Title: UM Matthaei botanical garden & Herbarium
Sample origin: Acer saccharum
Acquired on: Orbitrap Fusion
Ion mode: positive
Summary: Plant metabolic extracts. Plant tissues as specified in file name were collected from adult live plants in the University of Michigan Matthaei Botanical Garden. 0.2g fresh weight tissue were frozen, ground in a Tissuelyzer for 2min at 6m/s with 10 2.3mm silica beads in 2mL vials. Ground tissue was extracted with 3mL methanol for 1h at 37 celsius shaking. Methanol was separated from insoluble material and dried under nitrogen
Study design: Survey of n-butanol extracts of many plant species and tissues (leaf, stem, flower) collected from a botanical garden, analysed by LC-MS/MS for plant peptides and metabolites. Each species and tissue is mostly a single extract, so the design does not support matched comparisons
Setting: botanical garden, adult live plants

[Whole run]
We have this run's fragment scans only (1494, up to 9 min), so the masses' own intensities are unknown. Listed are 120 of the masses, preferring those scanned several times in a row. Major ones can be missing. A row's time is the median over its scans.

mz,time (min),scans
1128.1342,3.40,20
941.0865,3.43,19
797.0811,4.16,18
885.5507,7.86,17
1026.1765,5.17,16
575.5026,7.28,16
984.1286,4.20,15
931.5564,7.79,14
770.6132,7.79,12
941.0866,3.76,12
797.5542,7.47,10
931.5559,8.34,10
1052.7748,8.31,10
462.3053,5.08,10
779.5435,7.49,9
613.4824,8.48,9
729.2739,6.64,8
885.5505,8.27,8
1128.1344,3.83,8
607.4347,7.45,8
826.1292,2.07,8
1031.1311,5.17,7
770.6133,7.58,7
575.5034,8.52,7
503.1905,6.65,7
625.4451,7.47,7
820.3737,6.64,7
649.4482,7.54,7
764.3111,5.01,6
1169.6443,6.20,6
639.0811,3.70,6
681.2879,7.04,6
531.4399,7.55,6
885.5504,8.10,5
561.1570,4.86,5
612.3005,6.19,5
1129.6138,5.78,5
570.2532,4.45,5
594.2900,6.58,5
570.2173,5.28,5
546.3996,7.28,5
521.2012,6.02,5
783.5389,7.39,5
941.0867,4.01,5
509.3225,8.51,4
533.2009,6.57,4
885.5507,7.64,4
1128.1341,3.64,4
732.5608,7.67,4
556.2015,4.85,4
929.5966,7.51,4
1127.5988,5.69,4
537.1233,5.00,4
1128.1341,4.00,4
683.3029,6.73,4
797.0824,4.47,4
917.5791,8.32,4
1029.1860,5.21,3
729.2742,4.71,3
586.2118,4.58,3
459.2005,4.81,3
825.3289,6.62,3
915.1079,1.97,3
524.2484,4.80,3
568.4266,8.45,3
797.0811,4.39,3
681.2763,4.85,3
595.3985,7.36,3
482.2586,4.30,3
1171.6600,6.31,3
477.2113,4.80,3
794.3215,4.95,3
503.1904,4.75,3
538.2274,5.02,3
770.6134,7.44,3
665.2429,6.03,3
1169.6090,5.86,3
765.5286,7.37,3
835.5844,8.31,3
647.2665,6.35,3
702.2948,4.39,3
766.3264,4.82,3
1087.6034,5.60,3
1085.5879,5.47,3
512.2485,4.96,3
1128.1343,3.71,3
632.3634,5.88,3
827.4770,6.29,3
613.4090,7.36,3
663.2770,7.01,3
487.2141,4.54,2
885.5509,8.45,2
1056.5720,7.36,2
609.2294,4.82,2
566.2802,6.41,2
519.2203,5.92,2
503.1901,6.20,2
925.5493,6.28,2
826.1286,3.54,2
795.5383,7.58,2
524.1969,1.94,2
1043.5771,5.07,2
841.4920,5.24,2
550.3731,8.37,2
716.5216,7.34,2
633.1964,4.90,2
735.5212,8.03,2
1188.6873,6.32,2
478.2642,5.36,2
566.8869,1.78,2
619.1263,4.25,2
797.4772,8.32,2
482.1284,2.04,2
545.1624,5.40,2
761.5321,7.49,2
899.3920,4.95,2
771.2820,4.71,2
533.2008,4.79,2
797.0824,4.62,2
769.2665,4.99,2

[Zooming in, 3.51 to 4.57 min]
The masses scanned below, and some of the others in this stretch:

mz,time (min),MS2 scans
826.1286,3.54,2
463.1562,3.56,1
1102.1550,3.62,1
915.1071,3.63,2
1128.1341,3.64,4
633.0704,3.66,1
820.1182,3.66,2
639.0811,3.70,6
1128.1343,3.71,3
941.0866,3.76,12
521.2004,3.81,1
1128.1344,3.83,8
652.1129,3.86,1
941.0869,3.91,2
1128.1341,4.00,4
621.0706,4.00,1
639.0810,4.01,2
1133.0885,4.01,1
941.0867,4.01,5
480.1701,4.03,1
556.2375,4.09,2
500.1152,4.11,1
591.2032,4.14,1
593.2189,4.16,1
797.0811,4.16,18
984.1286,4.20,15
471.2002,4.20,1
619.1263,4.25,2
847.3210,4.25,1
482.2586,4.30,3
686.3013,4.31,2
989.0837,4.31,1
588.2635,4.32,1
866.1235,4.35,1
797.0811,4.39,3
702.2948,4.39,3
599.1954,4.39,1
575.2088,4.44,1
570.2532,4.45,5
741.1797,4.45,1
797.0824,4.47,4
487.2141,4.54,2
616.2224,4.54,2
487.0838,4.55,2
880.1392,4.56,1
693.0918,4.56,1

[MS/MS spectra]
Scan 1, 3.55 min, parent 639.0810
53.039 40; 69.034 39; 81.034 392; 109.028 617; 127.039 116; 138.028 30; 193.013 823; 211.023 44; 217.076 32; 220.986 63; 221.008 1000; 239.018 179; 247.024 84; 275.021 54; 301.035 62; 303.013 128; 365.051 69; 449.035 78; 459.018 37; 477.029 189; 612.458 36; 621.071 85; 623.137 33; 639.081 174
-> Precursor loses C6H10O5 to 477.029. Small ions: 109.028 C6H5O2+, 81.034 C5H5O+. No confident formula. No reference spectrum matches.

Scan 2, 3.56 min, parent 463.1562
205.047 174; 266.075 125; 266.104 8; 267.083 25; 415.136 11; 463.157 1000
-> Tentatively COc1cc(C(O)C(CO)Oc2c(OC)cc(C(O)C(O)CO)cc2OC)ccc1O (C21H28O10, [M+Na]+). Estimated probability 0.61.
Candidates for C21H28O10 [M+Na]+, with the chance of each: 0.61 COc1cc(C(O)C(CO)Oc2c(OC)cc(C(O)C(O)CO)cc2OC)ccc1O | 0.39 something else
Peaks: 205.047: C9H10NaO4+ | 266.075: C11H15NaO6+• | 267.083: C11H16NaO6+ | 415.136: C20H24NaO8+ (CH4O2 lost) | 463.157: C21H28NaO10+ (precursor)

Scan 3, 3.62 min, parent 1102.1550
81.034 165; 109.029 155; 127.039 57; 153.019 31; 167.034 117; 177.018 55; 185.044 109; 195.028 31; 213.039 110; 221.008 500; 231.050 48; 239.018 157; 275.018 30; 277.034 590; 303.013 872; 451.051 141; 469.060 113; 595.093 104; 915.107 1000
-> Likely formula C46H36O31 ([M+NH4]+, ion C46H40NO31+). Estimated probability 0.95. Likely class: Tannins.
Candidates for C46H36O31 [M+NH4]+, with the chance of each: 0.14 O=C(OC1OC2COC(=O)c3cc(O)c(O)c(O)c3-c3c(cc(O)c(O)c3O)C(=O)OC3C2OC(=O)C24CC5(O)OC6(OCC(O)C6O)C2OC2(O)C4c4c(cc(O)c(O)c4OC52O)C(=O)OC13)c1cc(O)c(O)c(O)c1 | 0.08 O=C(OC1OC2COC(=O)c3cc(O)c(O)c(O)c3-c3c(cc(O)c(O)c3O)C(=O)OC3C2OC(=O)C24CC5(O)OC6(OCC(O)C6O)C2OC5(O)C2(O)Oc5c(O)c(O)cc(c5C42)C(=O)OC13)c1cc(O)c(O)c(O)c1 | 0.78 something else
Peaks: 81.034: C5H5O+ | 109.029: C6H5O2+ | 127.039: C6H7O3+ | 167.034: C8H7O4+ | 177.018: C9H5O4+ | 185.044: C8H9O5+ | 213.039: C9H9O6+ | 231.050: C9H11O7+ | 239.018: C10H7O7+ | 277.034: C13H9O7+ | 451.051: C19H15O13+ | 469.060: C19H17O14+ | 915.107: C39H31O26+

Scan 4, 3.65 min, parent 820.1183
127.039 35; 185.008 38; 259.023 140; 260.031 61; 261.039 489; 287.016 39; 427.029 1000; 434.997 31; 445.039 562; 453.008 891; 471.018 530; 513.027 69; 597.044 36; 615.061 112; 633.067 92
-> Likely formula C34H26O23 ([M+NH4]+, ion C34H30NO23+). Estimated probability 0.98. Likely class: Tannins.
Candidates for C34H26O23 [M+NH4]+, with the chance of each: 0.12 Mallotinic acid, O=C(OC1OC2COC(=O)c3cc(O)c(O)c(O)c3-c3c(cc(Oc4c(C(=O)O)cc(O)c(O)c4O)c(O)c3O)C(=O)OC(C2O)C1O)c1cc(O)c(O)c(O)c1 | 0.05 O=C(OC1OC2COC(=O)c3cc(Oc4c(C(=O)O)cc(O)c(O)c4O)c(O)c(O)c3-c3c(cc(O)c(O)c3O)C(=O)OC2C(O)C1O)c1cc(O)c(O)c(O)c1 | 0.04 O=C(OC1C(O)OC2COC(=O)c3cc(O)c(O)c(O)c3-c3c(cc(Oc4c(C(=O)O)cc(O)c(O)c4O)c(O)c3O)C(=O)OC2C1O)c1cc(O)c(O)c(O)c1 | 0.79 something else
Peaks: 259.023: C13H7O6+ | 261.039: C13H9O6+ | 427.029: C20H11O11+ | 445.039: C20H13O12+ | 471.018: C21H11O13+ | 513.027: C23H13O14+ | 615.061: C27H19O17+

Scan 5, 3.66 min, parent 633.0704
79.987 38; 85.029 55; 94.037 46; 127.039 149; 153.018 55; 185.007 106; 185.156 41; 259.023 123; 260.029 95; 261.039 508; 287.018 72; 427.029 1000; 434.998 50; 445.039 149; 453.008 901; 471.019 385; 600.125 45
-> Likely formula C27H20O18 ([M+H]+, ion C27H21O18+). Estimated probability 0.80. Likely class: Tannins.
Peaks: 85.029: C4H5O2+ | 127.039: C6H7O3+ | 153.018: C7H5O4+ | 185.007: C7H5O6+ | 259.023: C13H7O6+ | 261.039: C13H9O6+ | 427.029: C20H11O11+ | 445.039: C20H13O12+ | 471.019: C21H11O13+

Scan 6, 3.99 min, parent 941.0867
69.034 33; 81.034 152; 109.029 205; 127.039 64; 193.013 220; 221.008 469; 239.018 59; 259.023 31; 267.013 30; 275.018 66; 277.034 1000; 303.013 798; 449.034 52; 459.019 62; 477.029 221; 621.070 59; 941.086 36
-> Ion formula probably C40H29O27+. Estimated probability 0.78. Likely class: Tannins.
Peaks: 81.034: C5H5O+ | 109.029: C6H5O2+ | 127.039: C6H7O3+ | 193.013: C9H5O5+ | 239.018: C10H7O7+ | 275.018: C13H7O7+ | 277.034: C13H9O7+ | 449.034: C19H13O13+ | 459.019: C20H11O13+ | 477.029: C20H13O14+ | 621.070: C26H21O18+ | 941.086: C40H29O27+ (precursor)

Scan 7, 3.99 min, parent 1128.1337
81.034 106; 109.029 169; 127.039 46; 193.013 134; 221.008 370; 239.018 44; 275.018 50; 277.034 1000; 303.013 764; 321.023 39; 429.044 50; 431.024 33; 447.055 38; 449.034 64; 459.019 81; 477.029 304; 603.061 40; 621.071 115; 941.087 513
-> Small ions: 109.029 C6H5O2+, 81.034 C5H5O+. No confident formula. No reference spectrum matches.

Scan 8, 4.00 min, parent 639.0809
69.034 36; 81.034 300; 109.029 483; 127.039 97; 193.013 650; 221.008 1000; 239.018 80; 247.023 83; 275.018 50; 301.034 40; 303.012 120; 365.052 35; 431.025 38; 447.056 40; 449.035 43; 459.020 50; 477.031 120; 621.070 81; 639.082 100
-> Formula candidates: C26H23O19+ 0.86. If C26H23O19+: fragment formulas: 621.070 C26H21O18+, 477.031 C20H13O14+, 459.020 C20H11O13+, 449.035 C19H13O13+, 301.034 C15H9O7+, 275.018 C13H7O7+, 247.023 C12H7O6+, 239.018 C10H7O7+, 193.013 C9H5O5+, 127.039 C6H7O3+, 109.029 C6H5O2+, 81.034 C5H5O+. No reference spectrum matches.

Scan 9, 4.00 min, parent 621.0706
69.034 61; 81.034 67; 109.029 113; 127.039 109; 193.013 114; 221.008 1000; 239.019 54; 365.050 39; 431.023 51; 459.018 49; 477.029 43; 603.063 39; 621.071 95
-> Ion formula probably C26H21O18+. Estimated probability 0.51.
Peaks: 69.034: C4H5O+ | 81.034: C5H5O+ | 109.029: C6H5O2+ | 127.039: C6H7O3+ | 193.013: C9H5O5+ | 239.019: C10H7O7+ | 431.023: C19H11O12+ | 459.018: C20H11O13+ | 477.029: C20H13O14+ | 621.071: C26H21O18+ (precursor)

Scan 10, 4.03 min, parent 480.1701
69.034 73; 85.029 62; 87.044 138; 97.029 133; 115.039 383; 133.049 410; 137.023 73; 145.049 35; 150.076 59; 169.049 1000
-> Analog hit: Gaultherin | COC(=O)c1ccccc1OC1OC(COC2OCC(O)C(O)C2O)C(O)C(O)C1O | [M+NH4]+ | delta +15.9949 | +O. So [M+NH4]+ of C19H26O13. Treat the relationship as a lead only.
Peaks: 69.034: C4H5O+ | 85.029: C4H5O2+ | 87.044: C4H7O2+ | 97.029: C5H5O2+ | 115.039: C5H7O3+ | 133.049: C5H9O4+ | 137.023: C7H5O3+ | 145.049: C6H9O4+ | 169.049: C8H9O4+

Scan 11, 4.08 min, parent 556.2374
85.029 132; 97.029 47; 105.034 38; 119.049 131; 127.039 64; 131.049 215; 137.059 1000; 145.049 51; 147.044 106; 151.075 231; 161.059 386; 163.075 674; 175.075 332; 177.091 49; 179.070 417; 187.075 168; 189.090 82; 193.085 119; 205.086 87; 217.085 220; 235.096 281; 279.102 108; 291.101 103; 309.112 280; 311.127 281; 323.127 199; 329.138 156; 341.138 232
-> Tentatively COc1cc(C(OC2OC(CO)C(O)C(O)C2O)C(CO)Oc2ccc(C=CCO)cc2OC)ccc1O or a related isomer (C26H34O12, [M+NH4]+). Estimated probability 0.53.
Peaks: 85.029: C4H5O2+ | 97.029: C5H5O2+ | 119.049: C8H7O+ | 127.039: C6H7O3+ | 131.049: C9H7O+ | 137.059: C8H9O2+ | 145.049: C6H9O4+ | 147.044: C9H7O2+ | 151.075: C9H11O2+ | 161.059: C10H9O2+ | 163.075: C10H11O2+ | 175.075: C11H11O2+ | 177.091: C11H13O2+ | 179.070: C10H11O3+ | 187.075: C12H11O2+ | 189.090: C12H13O2+ | 193.085: C11H13O3+ | 205.086: C12H13O3+ | 217.085: C13H13O3+ | 235.096: C13H15O4+ | 279.102: C18H15O3+ | 291.101: C19H15O3+ | 329.138: C19H21O5+

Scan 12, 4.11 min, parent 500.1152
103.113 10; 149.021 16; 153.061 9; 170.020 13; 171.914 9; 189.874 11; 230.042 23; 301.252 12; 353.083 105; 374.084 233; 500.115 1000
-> Formula candidates: C22H23NNaO11+ 0.16. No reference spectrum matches.

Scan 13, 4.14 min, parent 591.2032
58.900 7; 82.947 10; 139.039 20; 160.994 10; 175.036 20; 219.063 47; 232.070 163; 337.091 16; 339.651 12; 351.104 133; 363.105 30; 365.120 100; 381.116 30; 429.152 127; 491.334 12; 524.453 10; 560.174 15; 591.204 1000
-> Tentatively Citrusin B, COc1cc(C(O)C(CO)Oc2c(OC)cc(C=CCO)cc2OC)ccc1OC1OC(CO)C(O)C(O)C1O or a related isomer (C27H36O13, [M+Na]+). Estimated probability 0.60. Likely class: Lignan glycosides.
Peaks: 139.039: C7H7O3+ | 175.036: C8H8NaO3+ | 219.063: C10H12NaO4+ | 232.070: C11H13NaO4+• | 337.091: C16H17O8+ | 351.104: C15H20NaO8+ | 363.105: C16H20NaO8+ | 365.120: C16H22NaO8+ | 429.152: C21H26NaO8+ | 591.204: C27H36NaO13+ (precursor)

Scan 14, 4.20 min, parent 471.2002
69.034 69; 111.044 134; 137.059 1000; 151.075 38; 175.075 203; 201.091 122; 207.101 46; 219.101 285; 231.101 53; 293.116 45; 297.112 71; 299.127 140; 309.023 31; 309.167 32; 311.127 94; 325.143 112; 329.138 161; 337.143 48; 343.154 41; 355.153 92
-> Composition C26H31O8+; not identified further. Estimated probability 0.97.
Peaks: 69.034: C4H5O+ | 111.044: C6H7O2+ | 137.059: C8H9O2+ | 175.075: C11H11O2+ | 201.091: C13H13O2+ | 207.101: C12H15O3+ | 219.101: C13H15O3+ | 231.101: C14H15O3+ | 293.116: C19H17O3+ | 297.112: C18H17O4+ | 299.127: C18H19O4+ | 311.127: C19H19O4+ | 325.143: C20H21O4+ | 329.138: C19H21O5+ | 337.143: C21H21O4+ | 343.154: C20H23O5+ | 355.153: C21H23O5+

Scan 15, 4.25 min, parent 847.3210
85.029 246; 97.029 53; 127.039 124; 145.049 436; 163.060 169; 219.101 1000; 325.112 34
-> Tentatively COc1cc(C2OCC(Cc3ccc(OC4OC(CO)C(O)C(O)C4OC4OC(CO)C(O)C(O)C4O)c(OC)c3)C2CO)ccc1OC1OC(CO)C(O)C(O)C1O or a related isomer (C38H54O21, [M+H]+). Estimated probability 0.51. Likely class: Lignan glycosides.
Peaks: 85.029: C4H5O2+ | 97.029: C5H5O2+ | 127.039: C6H7O3+ | 145.049: C6H9O4+ | 163.060: C6H11O5+ | 219.101: C13H15O3+

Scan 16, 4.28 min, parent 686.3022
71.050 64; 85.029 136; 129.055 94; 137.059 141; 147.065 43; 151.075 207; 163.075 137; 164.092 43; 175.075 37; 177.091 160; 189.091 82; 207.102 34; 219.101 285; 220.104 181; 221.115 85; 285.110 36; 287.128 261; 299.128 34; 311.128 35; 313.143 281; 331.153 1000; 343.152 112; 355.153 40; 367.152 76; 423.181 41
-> Likely formula C32H44O15 ([M+NH4]+, ion C32H48NO15+). Estimated probability 0.99. Likely class: 2-arylbenzofuran flavonoids.
Candidates for C32H44O15 [M+NH4]+, with the chance of each: 0.11 COc1cc(C2Oc3c(OC)cc(CCCO)cc3C2COC2OC(COC3OC(C)C(O)C(O)C3O)C(O)C(O)C2O)ccc1O | 0.05 COc1cc(C2Oc3c(OC)cc(CCCOC4OC(CO)C(O)C(O)C4O)cc3C2COC2OC(C)C(O)C(O)C2O)ccc1O | 0.05 COc1cc(C2Oc3c(OC)cc(CCCO)cc3C2COC2OC(CO)C(O)C(O)C2O)ccc1OC1OC(C)C(O)C(O)C1O (in silico) | 0.79 something else
Peaks: 71.050: C4H7O+ | 85.029: C4H5O2+ | 129.055: C6H9O3+ | 137.059: C8H9O2+ | 147.065: C6H11O4+ | 151.075: C9H11O2+ | 163.075: C10H11O2+ | 164.092: C6H14NO4+ | 177.091: C11H13O2+ | 189.091: C12H13O2+ | 219.101: C13H15O3+ | 287.128: C17H19O4+ | 313.143: C19H21O4+ | 331.153: C19H23O5+ | 343.152: C20H23O5+ | 355.153: C21H23O5+ | 367.152: C22H23O5+

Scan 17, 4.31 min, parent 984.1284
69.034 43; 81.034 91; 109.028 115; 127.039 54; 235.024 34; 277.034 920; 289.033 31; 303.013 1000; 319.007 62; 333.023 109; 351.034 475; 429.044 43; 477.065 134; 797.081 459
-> Composition C42H34NO27+; not identified further. Estimated probability 0.98. Likely class: Tannins.
Candidates for C42H30O27 [M+NH4]+, with the chance of each: 0.08 COC(=O)C(=O)CC1C(=O)OC2C3COC(=O)c4cc(O)c(O)c(O)c4-c4c(cc(O)c(O)c4O)C(=O)OC2C(OC(=O)c2cc(O)c(O)c4c2C1C(=O)O4)C(OC(=O)c1cc(O)c(O)c(O)c1)O3 | 0.04 COC(=O)C1(O)C(=O)C2=C3C(=O)OC(C2O)C(C2OC(=O)c4cc(O)c(O)c(O)c4-c4c(cc(O)c(O)c4O)C(=O)OCC2OC(=O)c2cc(O)c(O)c(O)c2)OC(=O)c2cc(O)c(O)c(O)c2C31 | 0.88 something else
Peaks: 69.034: C4H5O+ | 81.034: C5H5O+ | 109.028: C6H5O2+ | 127.039: C6H7O3+ | 277.034: C13H9O7+ | 333.023: C15H9O9+ | 351.034: C15H11O10+ | 429.044: C20H13O11+ | 477.065: C21H17O13+ | 797.081: C35H25O22+

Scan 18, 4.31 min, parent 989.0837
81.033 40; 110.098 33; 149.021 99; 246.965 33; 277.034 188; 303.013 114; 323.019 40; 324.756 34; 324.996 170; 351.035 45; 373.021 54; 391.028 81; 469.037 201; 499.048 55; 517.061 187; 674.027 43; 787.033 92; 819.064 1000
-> Composition C42H30NaO27+; not identified further. Estimated probability 0.96. Likely class: Tannins. Another ion of the same compound would help confirm this.
Peaks: 81.033: C5H5O+ | 149.021: C6H6NaO3+ | 277.034: C13H9O7+ | 351.035: C15H11O10+

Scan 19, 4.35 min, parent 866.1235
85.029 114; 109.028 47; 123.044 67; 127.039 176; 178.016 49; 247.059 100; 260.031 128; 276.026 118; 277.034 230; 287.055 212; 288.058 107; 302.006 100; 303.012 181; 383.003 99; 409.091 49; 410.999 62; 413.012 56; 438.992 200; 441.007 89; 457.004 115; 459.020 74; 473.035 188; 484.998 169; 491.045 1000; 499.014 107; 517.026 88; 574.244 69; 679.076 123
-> Small ions: 127.039 C6H7O3+, 123.044 C7H7O2+, 85.029 C4H5O2+. No confident formula. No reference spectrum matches.

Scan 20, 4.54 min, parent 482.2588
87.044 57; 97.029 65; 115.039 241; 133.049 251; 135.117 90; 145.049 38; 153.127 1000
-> Likely formula C21H36O11 ([M+NH4]+, ion C21H40NO11+). Estimated probability 0.98.
Candidates for C21H36O11 [M+NH4]+, with the chance of each: 0.13 C=CC1(C)CCC(C(C)(C)OC2OC(COC3OCC(O)(CO)C3O)C(O)C(O)C2O)O1 | 0.04 CC1(C)C2CCC(O)(COC3OC(COC4OCC(O)(CO)C4O)C(O)C(O)C3O)C1C2 | 0.04 CC1(C)OC2(C)CCC1CC2OC1OC(COC2OCC(O)(CO)C2O)C(O)C(O)C1O | 0.04 Linalool oxide D 3-[apiosyl-(1->6)-glucoside], C=CC1(C)CCC(OC2OC(COC3OCC(O)(CO)C3O)C(O)C(O)C2O)C(C)(C)O1 | 0.75 something else
Peaks: 87.044: C4H7O2+ | 97.029: C5H5O2+ | 115.039: C5H7O3+ | 133.049: C5H9O4+ | 135.117: C10H15+ | 153.127: C10H17O+

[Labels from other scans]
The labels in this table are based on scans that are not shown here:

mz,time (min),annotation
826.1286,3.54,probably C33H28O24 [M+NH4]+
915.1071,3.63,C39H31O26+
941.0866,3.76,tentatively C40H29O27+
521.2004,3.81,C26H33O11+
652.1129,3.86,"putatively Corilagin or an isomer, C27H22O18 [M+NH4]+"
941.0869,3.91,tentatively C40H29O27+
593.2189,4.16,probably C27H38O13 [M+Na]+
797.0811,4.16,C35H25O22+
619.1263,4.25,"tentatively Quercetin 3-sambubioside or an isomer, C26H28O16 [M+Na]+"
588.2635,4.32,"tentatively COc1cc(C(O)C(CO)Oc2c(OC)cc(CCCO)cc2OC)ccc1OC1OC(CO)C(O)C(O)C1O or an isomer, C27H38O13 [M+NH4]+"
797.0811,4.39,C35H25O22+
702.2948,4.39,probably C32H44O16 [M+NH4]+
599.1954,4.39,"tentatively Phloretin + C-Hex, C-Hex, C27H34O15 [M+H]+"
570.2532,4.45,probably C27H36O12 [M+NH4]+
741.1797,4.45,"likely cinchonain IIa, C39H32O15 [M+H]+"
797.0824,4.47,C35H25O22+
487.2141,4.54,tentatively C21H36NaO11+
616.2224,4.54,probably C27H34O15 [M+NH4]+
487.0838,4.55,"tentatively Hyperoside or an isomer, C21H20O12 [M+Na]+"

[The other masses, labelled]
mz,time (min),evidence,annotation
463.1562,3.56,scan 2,"tentatively COc1cc(C(O)C(CO)Oc2c(OC)cc(C(O)C(O)CO)cc2OC)ccc1O, C21H28O10 [M+Na]+"
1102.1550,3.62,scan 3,probably C46H36O31 [M+NH4]+
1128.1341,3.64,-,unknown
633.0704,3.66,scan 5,probably C27H20O18 [M+H]+
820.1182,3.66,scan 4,probably C34H26O23 [M+NH4]+
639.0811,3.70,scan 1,unknown
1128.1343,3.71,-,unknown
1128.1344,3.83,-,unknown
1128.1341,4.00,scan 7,unknown
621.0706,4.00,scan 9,tentatively C26H21O18+
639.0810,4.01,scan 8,unknown
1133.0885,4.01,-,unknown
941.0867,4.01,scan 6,tentatively C40H29O27+
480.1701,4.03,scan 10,probably C19H26O13 [M+NH4]+
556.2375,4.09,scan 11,"tentatively COc1cc(C(OC2OC(CO)C(O)C(O)C2O)C(CO)Oc2ccc(C=CCO)cc2OC)ccc1O or an isomer, C26H34O12 [M+NH4]+"
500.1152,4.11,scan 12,unknown
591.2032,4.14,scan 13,"tentatively Citrusin B or an isomer, C27H36O13 [M+Na]+"
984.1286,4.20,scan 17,C42H34NO27+
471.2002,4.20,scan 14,C26H31O8+
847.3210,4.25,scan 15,"tentatively COc1cc(C2OCC(Cc3ccc(OC4OC(CO)C(O)C(O)C4OC4OC(CO)C(O)C(O)C4O)c(OC)c3)C2CO)ccc1OC1OC(CO)C(O)C(O)C1O or an isomer, C38H54O21 [M+H]+"
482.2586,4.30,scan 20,probably C21H36O11 [M+NH4]+
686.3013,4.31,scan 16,probably C32H44O15 [M+NH4]+
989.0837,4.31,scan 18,probably C42H30NaO27+
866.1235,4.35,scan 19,unknown
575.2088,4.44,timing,probably [M+Na]+ of the molecule that gives 570.2532 (C27H36O12)
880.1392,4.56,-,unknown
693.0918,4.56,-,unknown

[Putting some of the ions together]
- At 4.45 min, 2 masses probably come from one molecule, C27H36O12: 570.2532 [M+NH4]+ and 575.2088 [M+Na]+.